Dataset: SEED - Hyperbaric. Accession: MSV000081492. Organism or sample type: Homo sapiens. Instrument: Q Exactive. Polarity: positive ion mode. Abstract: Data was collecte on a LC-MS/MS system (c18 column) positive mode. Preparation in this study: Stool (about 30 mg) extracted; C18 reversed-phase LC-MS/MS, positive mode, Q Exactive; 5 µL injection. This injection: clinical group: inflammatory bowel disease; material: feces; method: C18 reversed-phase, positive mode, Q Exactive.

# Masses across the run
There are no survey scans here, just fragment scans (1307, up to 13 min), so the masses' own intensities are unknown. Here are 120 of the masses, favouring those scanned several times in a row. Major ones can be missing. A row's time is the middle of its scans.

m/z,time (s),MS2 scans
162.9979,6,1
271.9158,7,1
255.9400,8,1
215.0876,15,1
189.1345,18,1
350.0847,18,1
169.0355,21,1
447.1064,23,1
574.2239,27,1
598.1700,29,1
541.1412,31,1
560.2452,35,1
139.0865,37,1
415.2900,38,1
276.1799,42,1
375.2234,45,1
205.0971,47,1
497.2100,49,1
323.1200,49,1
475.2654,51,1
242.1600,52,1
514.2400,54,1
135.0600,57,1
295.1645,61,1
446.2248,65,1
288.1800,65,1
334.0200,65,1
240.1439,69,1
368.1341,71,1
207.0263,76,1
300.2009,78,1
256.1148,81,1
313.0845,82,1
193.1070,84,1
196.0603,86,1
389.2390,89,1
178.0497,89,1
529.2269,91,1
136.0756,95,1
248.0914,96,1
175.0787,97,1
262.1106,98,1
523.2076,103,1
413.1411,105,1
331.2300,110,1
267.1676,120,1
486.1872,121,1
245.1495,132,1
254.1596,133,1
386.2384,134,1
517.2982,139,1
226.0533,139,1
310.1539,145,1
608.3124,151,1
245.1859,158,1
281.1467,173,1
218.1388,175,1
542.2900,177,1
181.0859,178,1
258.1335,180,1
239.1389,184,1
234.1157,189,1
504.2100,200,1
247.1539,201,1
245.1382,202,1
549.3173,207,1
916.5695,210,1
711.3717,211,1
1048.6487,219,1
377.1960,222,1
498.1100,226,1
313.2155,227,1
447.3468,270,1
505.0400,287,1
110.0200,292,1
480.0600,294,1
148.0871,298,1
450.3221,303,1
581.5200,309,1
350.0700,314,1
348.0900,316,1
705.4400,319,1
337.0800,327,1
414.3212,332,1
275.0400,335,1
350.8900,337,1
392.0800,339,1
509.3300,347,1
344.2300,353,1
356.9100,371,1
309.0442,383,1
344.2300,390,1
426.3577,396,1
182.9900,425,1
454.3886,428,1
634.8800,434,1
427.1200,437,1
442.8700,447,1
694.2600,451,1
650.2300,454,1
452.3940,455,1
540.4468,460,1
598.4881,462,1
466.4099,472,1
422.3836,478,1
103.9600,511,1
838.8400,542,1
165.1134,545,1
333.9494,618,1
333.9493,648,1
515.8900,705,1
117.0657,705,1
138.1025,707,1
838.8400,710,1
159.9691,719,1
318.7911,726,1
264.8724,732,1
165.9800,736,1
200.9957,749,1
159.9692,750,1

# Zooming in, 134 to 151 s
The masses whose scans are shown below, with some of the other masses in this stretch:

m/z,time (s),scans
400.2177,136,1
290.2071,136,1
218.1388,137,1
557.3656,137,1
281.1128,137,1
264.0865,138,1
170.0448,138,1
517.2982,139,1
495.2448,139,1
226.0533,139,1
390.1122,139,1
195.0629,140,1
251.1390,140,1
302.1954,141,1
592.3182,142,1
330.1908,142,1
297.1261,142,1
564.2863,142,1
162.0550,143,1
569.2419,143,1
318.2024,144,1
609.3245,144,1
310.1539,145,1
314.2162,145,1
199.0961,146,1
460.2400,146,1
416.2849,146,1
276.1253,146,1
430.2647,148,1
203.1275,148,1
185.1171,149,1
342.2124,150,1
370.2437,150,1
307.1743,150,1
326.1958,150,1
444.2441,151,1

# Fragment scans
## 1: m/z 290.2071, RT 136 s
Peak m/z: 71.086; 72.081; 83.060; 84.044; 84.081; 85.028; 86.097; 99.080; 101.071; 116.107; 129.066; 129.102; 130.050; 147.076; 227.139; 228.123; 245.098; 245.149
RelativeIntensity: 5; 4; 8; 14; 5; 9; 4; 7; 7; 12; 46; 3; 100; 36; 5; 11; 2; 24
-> Ion formula probably C13H28N3O4+.
Peak assignments: 71.086 = C5H11+; 83.060 = C4H7N2+; 84.044 = C4H6NO+; 84.081 = C5H10N+; 85.028 = C4H5O2+; 86.097 = C5H12N+; 99.080 = C6H11O+ (C7H17N3O3 lost); 101.071 = C4H9N2O+ (C9H19NO3 lost); 116.107 = C6H14NO+ (C7H14N2O3 lost); 129.066 = C5H9N2O2+ (C8H19NO2 lost); 130.050 = C5H8NO3+ (C8H20N2O lost); 147.076 = C5H11N2O3+ (C8H17NO lost); 227.139 = C11H19N2O3+; 245.149 = C11H21N2O4+ (C2H7N lost)

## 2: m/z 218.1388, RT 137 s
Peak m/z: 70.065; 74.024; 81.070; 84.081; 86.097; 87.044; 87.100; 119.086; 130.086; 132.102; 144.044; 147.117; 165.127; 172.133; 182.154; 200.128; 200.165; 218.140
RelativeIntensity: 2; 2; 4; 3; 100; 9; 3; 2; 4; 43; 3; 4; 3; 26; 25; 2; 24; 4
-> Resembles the [M+H]+ spectrum of 3-hydroxybutyroyl 2-aminopentanoic acid (CCCC(NC(=O)CC(C)O)C(=O)O, m/z 204.1230); the precursor differs by +CH2. (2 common, 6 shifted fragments) Likely C10H19NO4, observed as [M+H]+. The formula is firmer than the structure.
Peak assignments: 74.024 = C2H4NO2+ (C8H16O2 lost); 86.097 = C5H12N+ (C5H8O4 lost); 87.044 = C4H7O2+ (C6H13NO2 lost); 130.086 = C6H12NO2+ (C4H8O2 lost); 132.102 = C6H14NO2+ (C4H6O2 lost); 172.133 = C9H18NO2+ (CH2O2 lost); 200.128 = C10H18NO3+ (H2O lost); 218.140 = C10H20NO4+ precursor

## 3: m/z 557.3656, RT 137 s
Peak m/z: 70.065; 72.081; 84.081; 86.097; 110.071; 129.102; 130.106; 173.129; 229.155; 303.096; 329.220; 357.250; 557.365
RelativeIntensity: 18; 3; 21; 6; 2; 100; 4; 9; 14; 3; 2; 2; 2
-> Composition C26H49N6O7+; not identified further.
Peak assignments: 70.065 = C4H8N+; 84.081 = C5H10N+; 86.097 = C5H12N+; 129.102 = C6H13N2O+; 173.129 = C8H17N2O2+; 229.155 = C11H21N2O3+; 557.365 = C26H49N6O7+ precursor

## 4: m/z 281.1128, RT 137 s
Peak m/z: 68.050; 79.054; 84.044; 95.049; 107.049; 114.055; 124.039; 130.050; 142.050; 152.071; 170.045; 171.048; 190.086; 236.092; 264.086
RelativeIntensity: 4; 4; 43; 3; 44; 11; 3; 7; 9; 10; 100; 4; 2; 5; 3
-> Likely formula C13H16N2O5 ([M+H]+, ion C13H17N2O5+). Likely class: Carboxylic acids and derivatives.
Possible structures for C13H16N2O5 [M+H]+ (probability): 5-amino-5-oxo-2-[(2-phenoxyacetyl)amino]pentanoic acid, NC(=O)CCC(NC(=O)COc1ccccc1)C(=O)O (in silico), p=0.22; other, p=0.78
Peak assignments: 79.054 = C6H7+; 84.044 = C4H6NO+ (C9H11NO4 lost); 107.049 = C7H7O+ (C6H10N2O4 lost); 114.055 = C5H8NO2+ (C8H9NO3 lost); 130.050 = C5H8NO3+ (C8H9NO2 lost); 142.050 = C6H8NO3+ (C7H9NO2 lost); 152.071 = C8H10NO2+ (C5H7NO3 lost); 170.045 = C7H8NO4+ (C6H9NO lost); 236.092 = C12H14NO4+ (CH3NO lost)

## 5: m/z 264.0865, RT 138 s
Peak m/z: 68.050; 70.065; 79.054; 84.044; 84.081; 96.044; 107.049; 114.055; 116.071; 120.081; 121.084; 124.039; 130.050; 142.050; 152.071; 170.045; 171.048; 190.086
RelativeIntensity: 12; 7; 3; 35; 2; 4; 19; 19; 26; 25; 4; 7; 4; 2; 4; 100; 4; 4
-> Appears at about the same time as scan 4, and the two masses fit one molecule, C13H16N2O5, as [M+H]+ there and [M+H-NH3]+ here. The ion is then C13H14NO5+.
Peak assignments: 68.050 = C4H6N+ (C9H8O5 lost); 70.065 = C4H8N+ (C9H6O5 lost); 84.044 = C4H6NO+ (C9H8O4 lost); 107.049 = C7H7O+ (C6H7NO4 lost); 114.055 = C5H8NO2+ (C8H6O3 lost); 116.071 = C5H10NO2+ (C8H4O3 lost); 120.081 = C8H10N+ (C5H4O5 lost); 124.039 = C6H6NO2+ (C7H8O3 lost); 170.045 = C7H8NO4+ (C6H6O lost); 190.086 = C11H12NO2+ (C2H2O3 lost)

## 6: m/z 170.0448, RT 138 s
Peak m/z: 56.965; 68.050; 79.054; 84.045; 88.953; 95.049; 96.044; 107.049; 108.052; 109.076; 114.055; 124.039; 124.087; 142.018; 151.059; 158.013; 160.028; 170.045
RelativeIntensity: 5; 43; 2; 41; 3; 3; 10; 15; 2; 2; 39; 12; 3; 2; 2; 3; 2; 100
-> Composition C7H8NO4+; not identified further.
Peak assignments: 68.050 = C4H6N+ (C3H2O4 lost); 79.054 = C6H7+ (CHNO4 lost); 84.045 = C4H6NO+ (C3H2O3 lost); 95.049 = C6H7O+ (CHNO3 lost); 96.044 = C5H6NO+ (C2H2O3 lost); 114.055 = C5H8NO2+ (C2O2 lost); 124.039 = C6H6NO2+ (CH2O2 lost); 170.045 = C7H8NO4+ precursor

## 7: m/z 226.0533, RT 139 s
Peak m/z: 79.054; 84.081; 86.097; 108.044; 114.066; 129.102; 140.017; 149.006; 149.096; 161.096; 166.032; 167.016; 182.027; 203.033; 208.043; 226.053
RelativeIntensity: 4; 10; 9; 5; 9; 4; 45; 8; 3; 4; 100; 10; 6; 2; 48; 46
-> Likely formula C10H11NO3S ([M+H]+, ion C10H12NO3S+).
Peak assignments: 108.044 = C6H6NO+ (C4H6O2S lost); 140.017 = C6H6NOS+ (C4H6O2 lost); 149.006 = C8H5OS+ (C2H7NO2 lost); 166.032 = C8H8NOS+ (C2H4O2 lost); 167.016 = C8H7O2S+ (C2H5NO lost); 182.027 = C8H8NO2S+ (C2H4O lost); 208.043 = C10H10NO2S+ (H2O lost); 226.053 = C10H12NO3S+ precursor

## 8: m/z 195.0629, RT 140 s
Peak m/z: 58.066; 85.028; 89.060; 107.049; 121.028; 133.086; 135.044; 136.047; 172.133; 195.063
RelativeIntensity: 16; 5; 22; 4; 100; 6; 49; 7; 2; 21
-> Likely formula C8H12O4 ([M+Na]+, ion C8H12NaO4+).
Possible structures for C8H12O4 [M+Na]+ (probability): Ethyl 2,4-dioxohexanoate, CCOC(=O)C(=O)CC(=O)CC, p=0.17; Methacrolein diacetate, C=C(C)C(OC(C)=O)OC(C)=O, p=0.04; other, p=0.79
Peak assignments: 85.028 = C4H5O2+ (C4H7NaO2 lost); 89.060 = C4H9O2+ (C4H3NaO2 lost); 121.028 = C7H5O2+; 135.044 = C8H7O2+; 195.063 = C8H12NaO4+ precursor

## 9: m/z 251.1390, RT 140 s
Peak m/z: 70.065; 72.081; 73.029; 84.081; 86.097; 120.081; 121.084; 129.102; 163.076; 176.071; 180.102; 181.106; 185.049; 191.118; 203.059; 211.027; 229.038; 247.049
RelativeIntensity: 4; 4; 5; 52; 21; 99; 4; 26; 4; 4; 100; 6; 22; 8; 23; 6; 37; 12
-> Likely formula C13H18N2O3 ([M+H]+, ion C13H19N2O3+).
Possible structures for C13H18N2O3 [M+H]+ (probability): COC(=O)C(Cc1ccccc1)NC(=O)C(C)N, p=0.39; other, p=0.61
Peak assignments: 70.065 = C4H8N+ (C9H11NO3 lost); 72.081 = C4H10N+ (C9H9NO3 lost); 73.029 = C3H5O2+ (C10H14N2O lost); 84.081 = C5H10N+ (C8H9NO3 lost); 86.097 = C5H12N+ (C8H7NO3 lost); 120.081 = C8H10N+ (C5H9NO3 lost); 129.102 = C6H13N2O+ (C7H6O2 lost); 163.076 = C10H11O2+ (C3H8N2O lost); 180.102 = C10H14NO2+ (C3H5NO lost); 191.118 = C11H15N2O+ (C2H4O2 lost)

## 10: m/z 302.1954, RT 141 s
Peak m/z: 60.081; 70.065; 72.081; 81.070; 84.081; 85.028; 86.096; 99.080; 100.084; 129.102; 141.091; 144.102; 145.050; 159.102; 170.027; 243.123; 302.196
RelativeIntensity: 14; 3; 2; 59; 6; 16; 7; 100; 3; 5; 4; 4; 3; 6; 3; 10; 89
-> Likely formula C15H27NO5 ([M+H]+, ion C15H28NO5+).
Possible structures for C15H27NO5 [M+H]+ (probability): CC1CCCC(CC(=O)OC(CC(=O)[O-])C[N+](C)(C)C)O1 (in silico), p=0.12; CCC1CCC(CC(=O)OC(CC(=O)[O-])C[N+](C)(C)C)O1 (in silico), p=0.03; other, p=0.85
Peak assignments: 60.081 = C3H10N+; 81.070 = C6H9+; 84.081 = C5H10N+; 85.028 = C4H5O2+; 86.096 = C5H12N+; 99.080 = C6H11O+; 159.102 = C8H15O3+ (C7H13NO2 lost); 243.123 = C12H19O5+ (C3H9N lost); 302.196 = C15H28NO5+ precursor

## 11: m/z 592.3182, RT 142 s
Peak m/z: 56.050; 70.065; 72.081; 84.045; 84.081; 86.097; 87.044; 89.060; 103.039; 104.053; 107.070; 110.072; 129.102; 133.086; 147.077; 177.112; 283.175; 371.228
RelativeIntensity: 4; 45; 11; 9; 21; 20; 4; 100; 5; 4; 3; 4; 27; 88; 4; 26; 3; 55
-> Ion formula probably C24H50NO15+.
Peak assignments: 89.060 = C4H9O2+; 103.039 = C4H7O3+; 133.086 = C6H13O3+; 177.112 = C8H17O4+; 371.228 = C16H35O9+

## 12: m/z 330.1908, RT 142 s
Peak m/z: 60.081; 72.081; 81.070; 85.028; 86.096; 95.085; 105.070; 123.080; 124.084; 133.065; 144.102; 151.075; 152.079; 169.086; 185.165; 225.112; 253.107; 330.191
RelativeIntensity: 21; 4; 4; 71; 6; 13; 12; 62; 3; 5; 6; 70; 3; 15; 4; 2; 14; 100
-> CAR 9:2;O2, C16H27NO6, [M+H]+; acylcarnitine by its class-specific fragments.
Peak assignments: 60.081 = C3H10N+; 72.081 = C4H10N+; 81.070 = C6H9+; 85.028 = C4H5O2+; 86.096 = C5H12N+; 95.085 = C7H11+; 105.070 = C8H9+; 123.080 = C8H11O+; 133.065 = C9H9O+; 144.102 = C7H14NO2+ (C9H14O4 lost); 151.075 = C9H11O2+ (C7H17NO4 lost); 169.086 = C9H13O3+ (C7H15NO3 lost); 253.107 = C13H17O5+; 330.191 = C16H28NO6+ precursor

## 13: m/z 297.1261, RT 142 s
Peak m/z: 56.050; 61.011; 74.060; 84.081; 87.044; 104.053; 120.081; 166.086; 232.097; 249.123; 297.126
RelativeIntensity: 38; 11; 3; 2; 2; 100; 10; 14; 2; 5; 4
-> H-Met-Phe-OH, C14H20N2O3S, [M+H]+, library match (level 2). SMILES CSCCC(N)C(=O)NC(Cc1ccccc1)C(=O)O.
Peak assignments: 56.050 = C3H6N+; 61.011 = C2H5S+; 74.060 = C3H8NO+; 84.081 = C5H10N+; 104.053 = C4H10NS+ (*C(N)CCSC); 120.081 = C8H10N+ phenylalanine immonium; 166.086 = C9H12NO2+ (*NC(Cc1ccccc1)C(=O)O); 232.097 = C13H14NO3+; 249.123 = C13H17N2O3+ (CH4S lost); 297.126 = C14H21N2O3S+ precursor

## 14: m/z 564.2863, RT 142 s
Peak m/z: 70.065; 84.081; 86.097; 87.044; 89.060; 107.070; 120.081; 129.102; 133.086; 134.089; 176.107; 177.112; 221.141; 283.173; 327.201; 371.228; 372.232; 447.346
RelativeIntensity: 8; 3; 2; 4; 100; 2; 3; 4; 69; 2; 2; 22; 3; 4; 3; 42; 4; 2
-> Likely formula C22H42O15 ([M+NH4]+, ion C22H46NO15+).
Possible structures for C22H42O15 [M+NH4]+ (probability): O=C(O)C1OC(OCCOCCOCCOCCOCCOCCOCCOCCO)C(O)C(O)C1O (in silico), p=0.16; other, p=0.84
Peak assignments: 89.060 = C4H9O2+; 133.086 = C6H13O3+; 177.112 = C8H17O4+; 371.228 = C16H35O9+ (C6H11NO6 lost)

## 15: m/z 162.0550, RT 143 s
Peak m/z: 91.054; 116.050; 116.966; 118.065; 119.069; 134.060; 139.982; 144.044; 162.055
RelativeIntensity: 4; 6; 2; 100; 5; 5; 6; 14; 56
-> [M+H]+, C9H7NO2, O=C(O)c1c[nH]c2ccccc12, Indole-3-carboxylic acid [level 2].
Peak assignments: 91.054 = C7H7+ (C2HNO2 lost); 116.050 = C8H6N+ (CH2O2 lost); 118.065 = C8H8N+ (CO2 lost); 134.060 = C8H8NO+ (CO lost); 144.044 = C9H6NO+ (H2O lost); 162.055 = C9H8NO2+ precursor

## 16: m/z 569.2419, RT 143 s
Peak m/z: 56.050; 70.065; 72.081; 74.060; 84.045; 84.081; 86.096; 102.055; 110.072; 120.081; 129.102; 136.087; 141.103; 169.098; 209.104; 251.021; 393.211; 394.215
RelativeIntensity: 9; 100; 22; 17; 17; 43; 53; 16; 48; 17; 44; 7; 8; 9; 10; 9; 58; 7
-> Comes out with scan 14, and together they fit one molecule, C22H42O15, as [M+NH4]+ there and [M+Na]+ here. From this scan alone: Losses from the precursor: C6H8O6 to 393.211. Fragments with one fitting formula: 141.103 C7H13N2O+, 136.087 C7H10N3+, 129.102 C6H13N2O+, 120.081 C8H10N+, 102.055 C4H8NO2+, 86.096 C5H12N+, 84.081 C5H10N+, 84.045 C4H6NO+, 74.060 C3H8NO+, 72.081 C4H10N+, 70.065 C4H8N+, 56.050 C3H6N+. Commonly read as 120.081 (phenylalanine immonium), 86.096 (leucine or isoleucine immonium), 84.081 (lysine or pipecolate immonium), though other structures fit. No confident formula. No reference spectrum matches.

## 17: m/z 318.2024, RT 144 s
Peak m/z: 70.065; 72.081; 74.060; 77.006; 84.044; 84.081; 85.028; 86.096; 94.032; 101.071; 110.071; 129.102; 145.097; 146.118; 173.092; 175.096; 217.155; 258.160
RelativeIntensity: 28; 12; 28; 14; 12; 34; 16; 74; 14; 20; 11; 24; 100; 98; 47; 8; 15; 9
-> Likely formula C14H27N3O5 ([M+H]+, ion C14H28N3O5+).
Peak assignments: 70.065 = C4H8N+; 72.081 = C4H10N+; 74.060 = C3H8NO+; 84.044 = C4H6NO+; 84.081 = C5H10N+; 85.028 = C4H5O2+; 86.096 = C5H12N+; 101.071 = C4H9N2O+; 110.071 = C5H8N3+; 129.102 = C6H13N2O+ (C8H15NO4 lost); 145.097 = C6H13N2O2+ (C8H15NO3 lost); 146.118 = C7H16NO2+ (C7H12N2O3 lost); 173.092 = C7H13N2O3+ (C7H15NO2 lost); 217.155 = C10H21N2O3+ (C4H7NO2 lost)

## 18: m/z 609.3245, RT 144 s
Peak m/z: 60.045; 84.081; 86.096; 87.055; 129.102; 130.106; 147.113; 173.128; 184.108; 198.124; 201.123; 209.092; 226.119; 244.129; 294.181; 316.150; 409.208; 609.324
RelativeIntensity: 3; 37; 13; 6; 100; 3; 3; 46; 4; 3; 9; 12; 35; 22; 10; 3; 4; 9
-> Likely formula C28H44N6O9 ([M+H]+, ion C28H45N6O9+).
Peak assignments: 84.081 = C5H10N+; 86.096 = C5H12N+; 87.055 = C3H7N2O+; 129.102 = C6H13N2O+; 173.128 = C8H17N2O2+; 184.108 = C8H14N3O2+; 201.123 = C9H17N2O3+; 209.092 = C10H13N2O3+; 226.119 = C10H16N3O3+; 244.129 = C10H18N3O4+; 294.181 = C15H24N3O3+; 409.208 = C19H29N4O6+; 609.324 = C28H45N6O9+ precursor

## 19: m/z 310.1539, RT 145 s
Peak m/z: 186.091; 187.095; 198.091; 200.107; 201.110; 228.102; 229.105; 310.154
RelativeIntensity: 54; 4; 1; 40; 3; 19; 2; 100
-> Likely formula C18H19N3O2 ([M+H]+, ion C18H20N3O2+).
Possible structures for C18H19N3O2 [M+H]+ (probability): Cc1nccn1CC1CCc2c(c3cccc(O)c3n2C)C1=O, p=0.27; Cc1nccn1CC1CCc2c(c3ccc(O)cc3n2C)C1=O, p=0.13; Cc1nccn1CC1CCc2c(c3cc(O)ccc3n2C)C1=O, p=0.10; other, p=0.50
Peak assignments: 186.091 = C12H12NO+ (C6H8N2O lost); 200.107 = C13H14NO+ (C5H6N2O lost); 228.102 = C14H14NO2+ (C4H6N2 lost); 310.154 = C18H20N3O2+ precursor

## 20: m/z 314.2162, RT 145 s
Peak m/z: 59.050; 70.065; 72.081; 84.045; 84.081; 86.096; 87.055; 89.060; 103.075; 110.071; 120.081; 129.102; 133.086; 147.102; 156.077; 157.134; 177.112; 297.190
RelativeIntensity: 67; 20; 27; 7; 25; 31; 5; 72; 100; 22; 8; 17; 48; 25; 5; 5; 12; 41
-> Composition C13H32NO7+; not identified further.
Peak assignments: 59.050 = C3H7O+; 89.060 = C4H9O2+; 103.075 = C5H11O2+; 133.086 = C6H13O3+; 147.102 = C7H15O3+; 297.190 = C13H29O7+ (NH3 lost)

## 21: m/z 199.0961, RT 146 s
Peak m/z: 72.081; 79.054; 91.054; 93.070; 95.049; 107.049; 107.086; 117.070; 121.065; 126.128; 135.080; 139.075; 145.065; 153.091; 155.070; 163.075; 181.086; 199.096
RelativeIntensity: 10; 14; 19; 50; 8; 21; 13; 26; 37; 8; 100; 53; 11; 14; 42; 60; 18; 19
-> Composition C10H15O4+; not identified further.
Peak assignments: 79.054 = C6H7+ (C4H8O4 lost); 91.054 = C7H7+ (C3H8O4 lost); 93.070 = C7H9+ (C3H6O4 lost); 95.049 = C6H7O+ (C4H8O3 lost); 107.049 = C7H7O+ (C3H8O3 lost); 107.086 = C8H11+ (C2H4O4 lost); 117.070 = C9H9+; 121.065 = C8H9O+ (C2H6O3 lost); 135.080 = C9H11O+ (CH2O2 + H2O lost); 139.075 = C8H11O2+ (C2H4O2 lost); 145.065 = C10H9O+ (3 H2O lost); 153.091 = C9H13O2+ (CH2O2 lost); 155.070 = C8H11O3+ (C2H4O lost); 163.075 = C10H11O2+ (2 H2O lost); 181.086 = C10H13O3+ (H2O lost); 199.096 = C10H15O4+ precursor

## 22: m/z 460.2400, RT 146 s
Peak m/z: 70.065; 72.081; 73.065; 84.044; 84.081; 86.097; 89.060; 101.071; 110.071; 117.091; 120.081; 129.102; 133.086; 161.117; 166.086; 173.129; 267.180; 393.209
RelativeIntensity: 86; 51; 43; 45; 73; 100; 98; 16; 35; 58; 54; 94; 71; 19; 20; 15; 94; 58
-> Fragments with one fitting formula: 173.129 C8H17N2O2+, 133.086 C6H13O3+, 129.102 C6H13N2O+, 120.081 C8H10N+, 117.091 C6H13O2+, 110.071 C5H8N3+, 101.071 C4H9N2O+, 89.060 C4H9O2+, 86.097 C5H12N+, 84.081 C5H10N+, 84.044 C4H6NO+, 73.065 C4H9O+, 72.081 C4H10N+, 70.065 C4H8N+. Commonly read as 133.086 (polyethylene glycol unit), 120.081 (phenylalanine immonium), 110.071 (histidine immonium), though other structures fit. Tentative formulas, best first: C19H34N5O8+, score 0.18. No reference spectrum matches.

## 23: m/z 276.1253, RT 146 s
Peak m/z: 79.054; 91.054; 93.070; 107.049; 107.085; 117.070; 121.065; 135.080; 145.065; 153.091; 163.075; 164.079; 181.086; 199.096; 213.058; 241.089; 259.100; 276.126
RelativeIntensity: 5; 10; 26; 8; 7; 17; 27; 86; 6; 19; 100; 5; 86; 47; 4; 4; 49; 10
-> Likely formula C12H18O4S ([M+NH4]+, ion C12H22NO4S+).
Peak assignments: 79.054 = C6H7+ (C6H15NO4S lost); 91.054 = C7H7+; 93.070 = C7H9+ (C5H13NO4S lost); 107.049 = C7H7O+; 107.085 = C8H11+ (C4H11NO4S lost); 117.070 = C9H9+; 121.065 = C8H9O+; 135.080 = C9H11O+; 145.065 = C10H9O+; 153.091 = C9H13O2+ (C3H9NO2S lost); 163.075 = C10H11O2+; 181.086 = C10H13O3+; 199.096 = C10H15O4+ (C2H7NS lost); 213.058 = C10H13O3S+; 241.089 = C12H17O3S+ (H2O + NH3 lost); 259.100 = C12H19O4S+ (NH3 lost); 276.126 = C12H22NO4S+ precursor

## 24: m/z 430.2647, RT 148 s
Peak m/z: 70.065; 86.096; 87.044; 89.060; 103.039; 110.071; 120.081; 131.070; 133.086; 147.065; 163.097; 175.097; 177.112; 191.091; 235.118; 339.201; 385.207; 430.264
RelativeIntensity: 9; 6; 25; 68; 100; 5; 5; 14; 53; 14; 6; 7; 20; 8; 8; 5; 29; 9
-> [M+NH4]+ of C18H36O10; best candidate, uncertain: CCOC(=O)COCCOCCOCCOCCOCCOCCOCCO. Likely class: Carboxylic acids and derivatives.
Possible structures for C18H36O10 [M+NH4]+ (probability): CCOC(=O)COCCOCCOCCOCCOCCOCCOCCO, p=0.67; COC(=O)CCOCCOCCOCCOCCOCCOCCOCCO, p=0.05; other, p=0.28
Peak assignments: 87.044 = C4H7O2+; 89.060 = C4H9O2+; 103.039 = C4H7O3+; 131.070 = C6H11O3+; 133.086 = C6H13O3+; 147.065 = C6H11O4+; 163.097 = C7H15O4+; 175.097 = C8H15O4+; 177.112 = C8H17O4+; 191.091 = C8H15O5+; 235.118 = C10H19O6+; 339.201 = C15H31O8+ (C3H9NO2 lost); 385.207 = C16H33O10+ (C2H7N lost); 430.264 = C18H40NO10+ precursor

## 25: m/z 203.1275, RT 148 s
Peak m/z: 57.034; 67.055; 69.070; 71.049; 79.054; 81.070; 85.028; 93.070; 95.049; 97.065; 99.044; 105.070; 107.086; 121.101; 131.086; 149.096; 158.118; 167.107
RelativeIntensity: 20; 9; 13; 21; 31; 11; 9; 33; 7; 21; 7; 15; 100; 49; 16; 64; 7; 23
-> Likely formula C10H18O4 ([M+H]+, ion C10H19O4+).
Peak assignments: 57.034 = C3H5O+ (C7H14O3 lost); 67.055 = C5H7+ (C5H12O4 lost); 69.070 = C5H9+ (C5H10O4 lost); 71.049 = C4H7O+ (C6H12O3 lost); 79.054 = C6H7+; 81.070 = C6H9+ (C4H10O4 lost); 85.028 = C4H5O2+ (C6H14O2 lost); 93.070 = C7H9+; 95.049 = C6H7O+; 97.065 = C6H9O+ (C4H10O3 lost); 99.044 = C5H7O2+ (C5H12O2 lost); 105.070 = C8H9+; 107.086 = C8H11+; 121.101 = C9H13+; 131.086 = C10H11+; 149.096 = C10H13O+ (3 H2O lost); 167.107 = C10H15O2+ (2 H2O lost)

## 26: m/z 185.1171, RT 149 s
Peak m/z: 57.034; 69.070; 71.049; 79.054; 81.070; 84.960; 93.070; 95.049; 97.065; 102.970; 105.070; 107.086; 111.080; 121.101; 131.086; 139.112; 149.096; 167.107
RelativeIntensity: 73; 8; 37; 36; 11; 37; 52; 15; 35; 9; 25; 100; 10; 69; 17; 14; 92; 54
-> Comes out with scan 25, and together they fit one molecule, C10H18O4, as [M+H]+ there and [M+H-H2O]+ here. That would make the ion C10H17O3+.
Peak assignments: 57.034 = C3H5O+ (C7H12O2 lost); 69.070 = C5H9+ (C5H8O3 lost); 71.049 = C4H7O+ (C6H10O2 lost); 79.054 = C6H7+ (C4H10O3 lost); 81.070 = C6H9+ (C4H8O3 lost); 93.070 = C7H9+ (C3H8O3 lost); 95.049 = C6H7O+ (C4H10O2 lost); 97.065 = C6H9O+ (C4H8O2 lost); 105.070 = C8H9+; 107.086 = C8H11+ (C2H6O3 lost); 111.080 = C7H11O+ (C3H6O2 lost); 121.101 = C9H13+ (CH2O2 + H2O lost); 131.086 = C10H11+ (3 H2O lost); 139.112 = C9H15O+ (CH2O2 lost); 149.096 = C10H13O+ (2 H2O lost); 167.107 = C10H15O2+ (H2O lost)

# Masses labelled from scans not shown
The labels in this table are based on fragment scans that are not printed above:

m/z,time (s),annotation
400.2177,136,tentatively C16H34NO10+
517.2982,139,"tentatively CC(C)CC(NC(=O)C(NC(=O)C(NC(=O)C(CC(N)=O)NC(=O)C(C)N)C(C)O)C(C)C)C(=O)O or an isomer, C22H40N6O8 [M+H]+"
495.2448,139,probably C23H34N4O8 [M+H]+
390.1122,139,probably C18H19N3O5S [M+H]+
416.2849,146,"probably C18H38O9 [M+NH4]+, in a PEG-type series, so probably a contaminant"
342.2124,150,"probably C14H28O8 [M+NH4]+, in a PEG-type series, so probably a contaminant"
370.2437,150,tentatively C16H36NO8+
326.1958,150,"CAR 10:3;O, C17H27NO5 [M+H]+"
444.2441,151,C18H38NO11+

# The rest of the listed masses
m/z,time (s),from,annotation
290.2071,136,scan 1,tentatively C13H28N3O4+
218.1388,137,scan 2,probably C10H19NO4 [M+H]+
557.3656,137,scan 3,C26H49N6O7+
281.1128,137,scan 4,probably C13H16N2O5 [M+H]+
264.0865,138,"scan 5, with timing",probably [M+H-NH3]+ of the molecule that gives 281.1128 (C13H16N2O5)
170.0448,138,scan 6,C7H8NO4+
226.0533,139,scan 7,probably C10H11NO3S [M+H]+
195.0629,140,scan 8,probably C8H12O4 [M+Na]+
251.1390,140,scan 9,probably C13H18N2O3 [M+H]+
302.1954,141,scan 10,probably C15H27NO5 [M+H]+
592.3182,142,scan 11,tentatively C24H50NO15+
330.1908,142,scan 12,"CAR 9:2;O2, C16H27NO6 [M+H]+"
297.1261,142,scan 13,"putatively H-Met-Phe-OH, C14H20N2O3S [M+H]+"
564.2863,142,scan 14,probably C22H42O15 [M+NH4]+
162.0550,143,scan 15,"putatively Indole-3-carboxylic acid, C9H7NO2 [M+H]+"
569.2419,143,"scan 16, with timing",probably [M+Na]+ of the molecule that gives 564.2863 (C22H42O15)
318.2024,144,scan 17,probably C14H27N3O5 [M+H]+
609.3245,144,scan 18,probably C28H44N6O9 [M+H]+
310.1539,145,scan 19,probably C18H19N3O2 [M+H]+
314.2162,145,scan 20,C13H32NO7+
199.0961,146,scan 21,C10H15O4+
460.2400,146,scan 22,no label
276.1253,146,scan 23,probably C12H18O4S [M+NH4]+
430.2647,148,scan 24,"tentatively CCOC(=O)COCCOCCOCCOCCOCCOCCOCCO, C18H36O10 [M+NH4]+, usually a lab contaminant"
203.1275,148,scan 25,probably C10H18O4 [M+H]+
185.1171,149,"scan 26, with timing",probably [M+H-H2O]+ of the molecule that gives 203.1275 (C10H18O4)
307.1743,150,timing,"probably [M+H-H2O]+ of the molecule that gives 342.2124 (C14H28O8), in a PEG-type series, so probably a contaminant"

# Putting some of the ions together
- At 137 s, 2 masses probably come from one molecule, C13H16N2O5: 281.1128 [M+H]+ and 264.0865 [M+H-NH3]+.
- At 142 s, 2 masses probably come from one molecule, C22H42O15: 564.2863 [M+NH4]+ and 569.2419 [M+Na]+.
- At 148 s, 2 masses probably come from one molecule, C10H18O4: 203.1275 [M+H]+ and 185.1171 [M+H-H2O]+.
- At 150 s, 2 masses probably come from one molecule, C14H28O8, in a PEG-type series, so probably a contaminant: 342.2124 [M+NH4]+ and 307.1743 [M+H-H2O]+.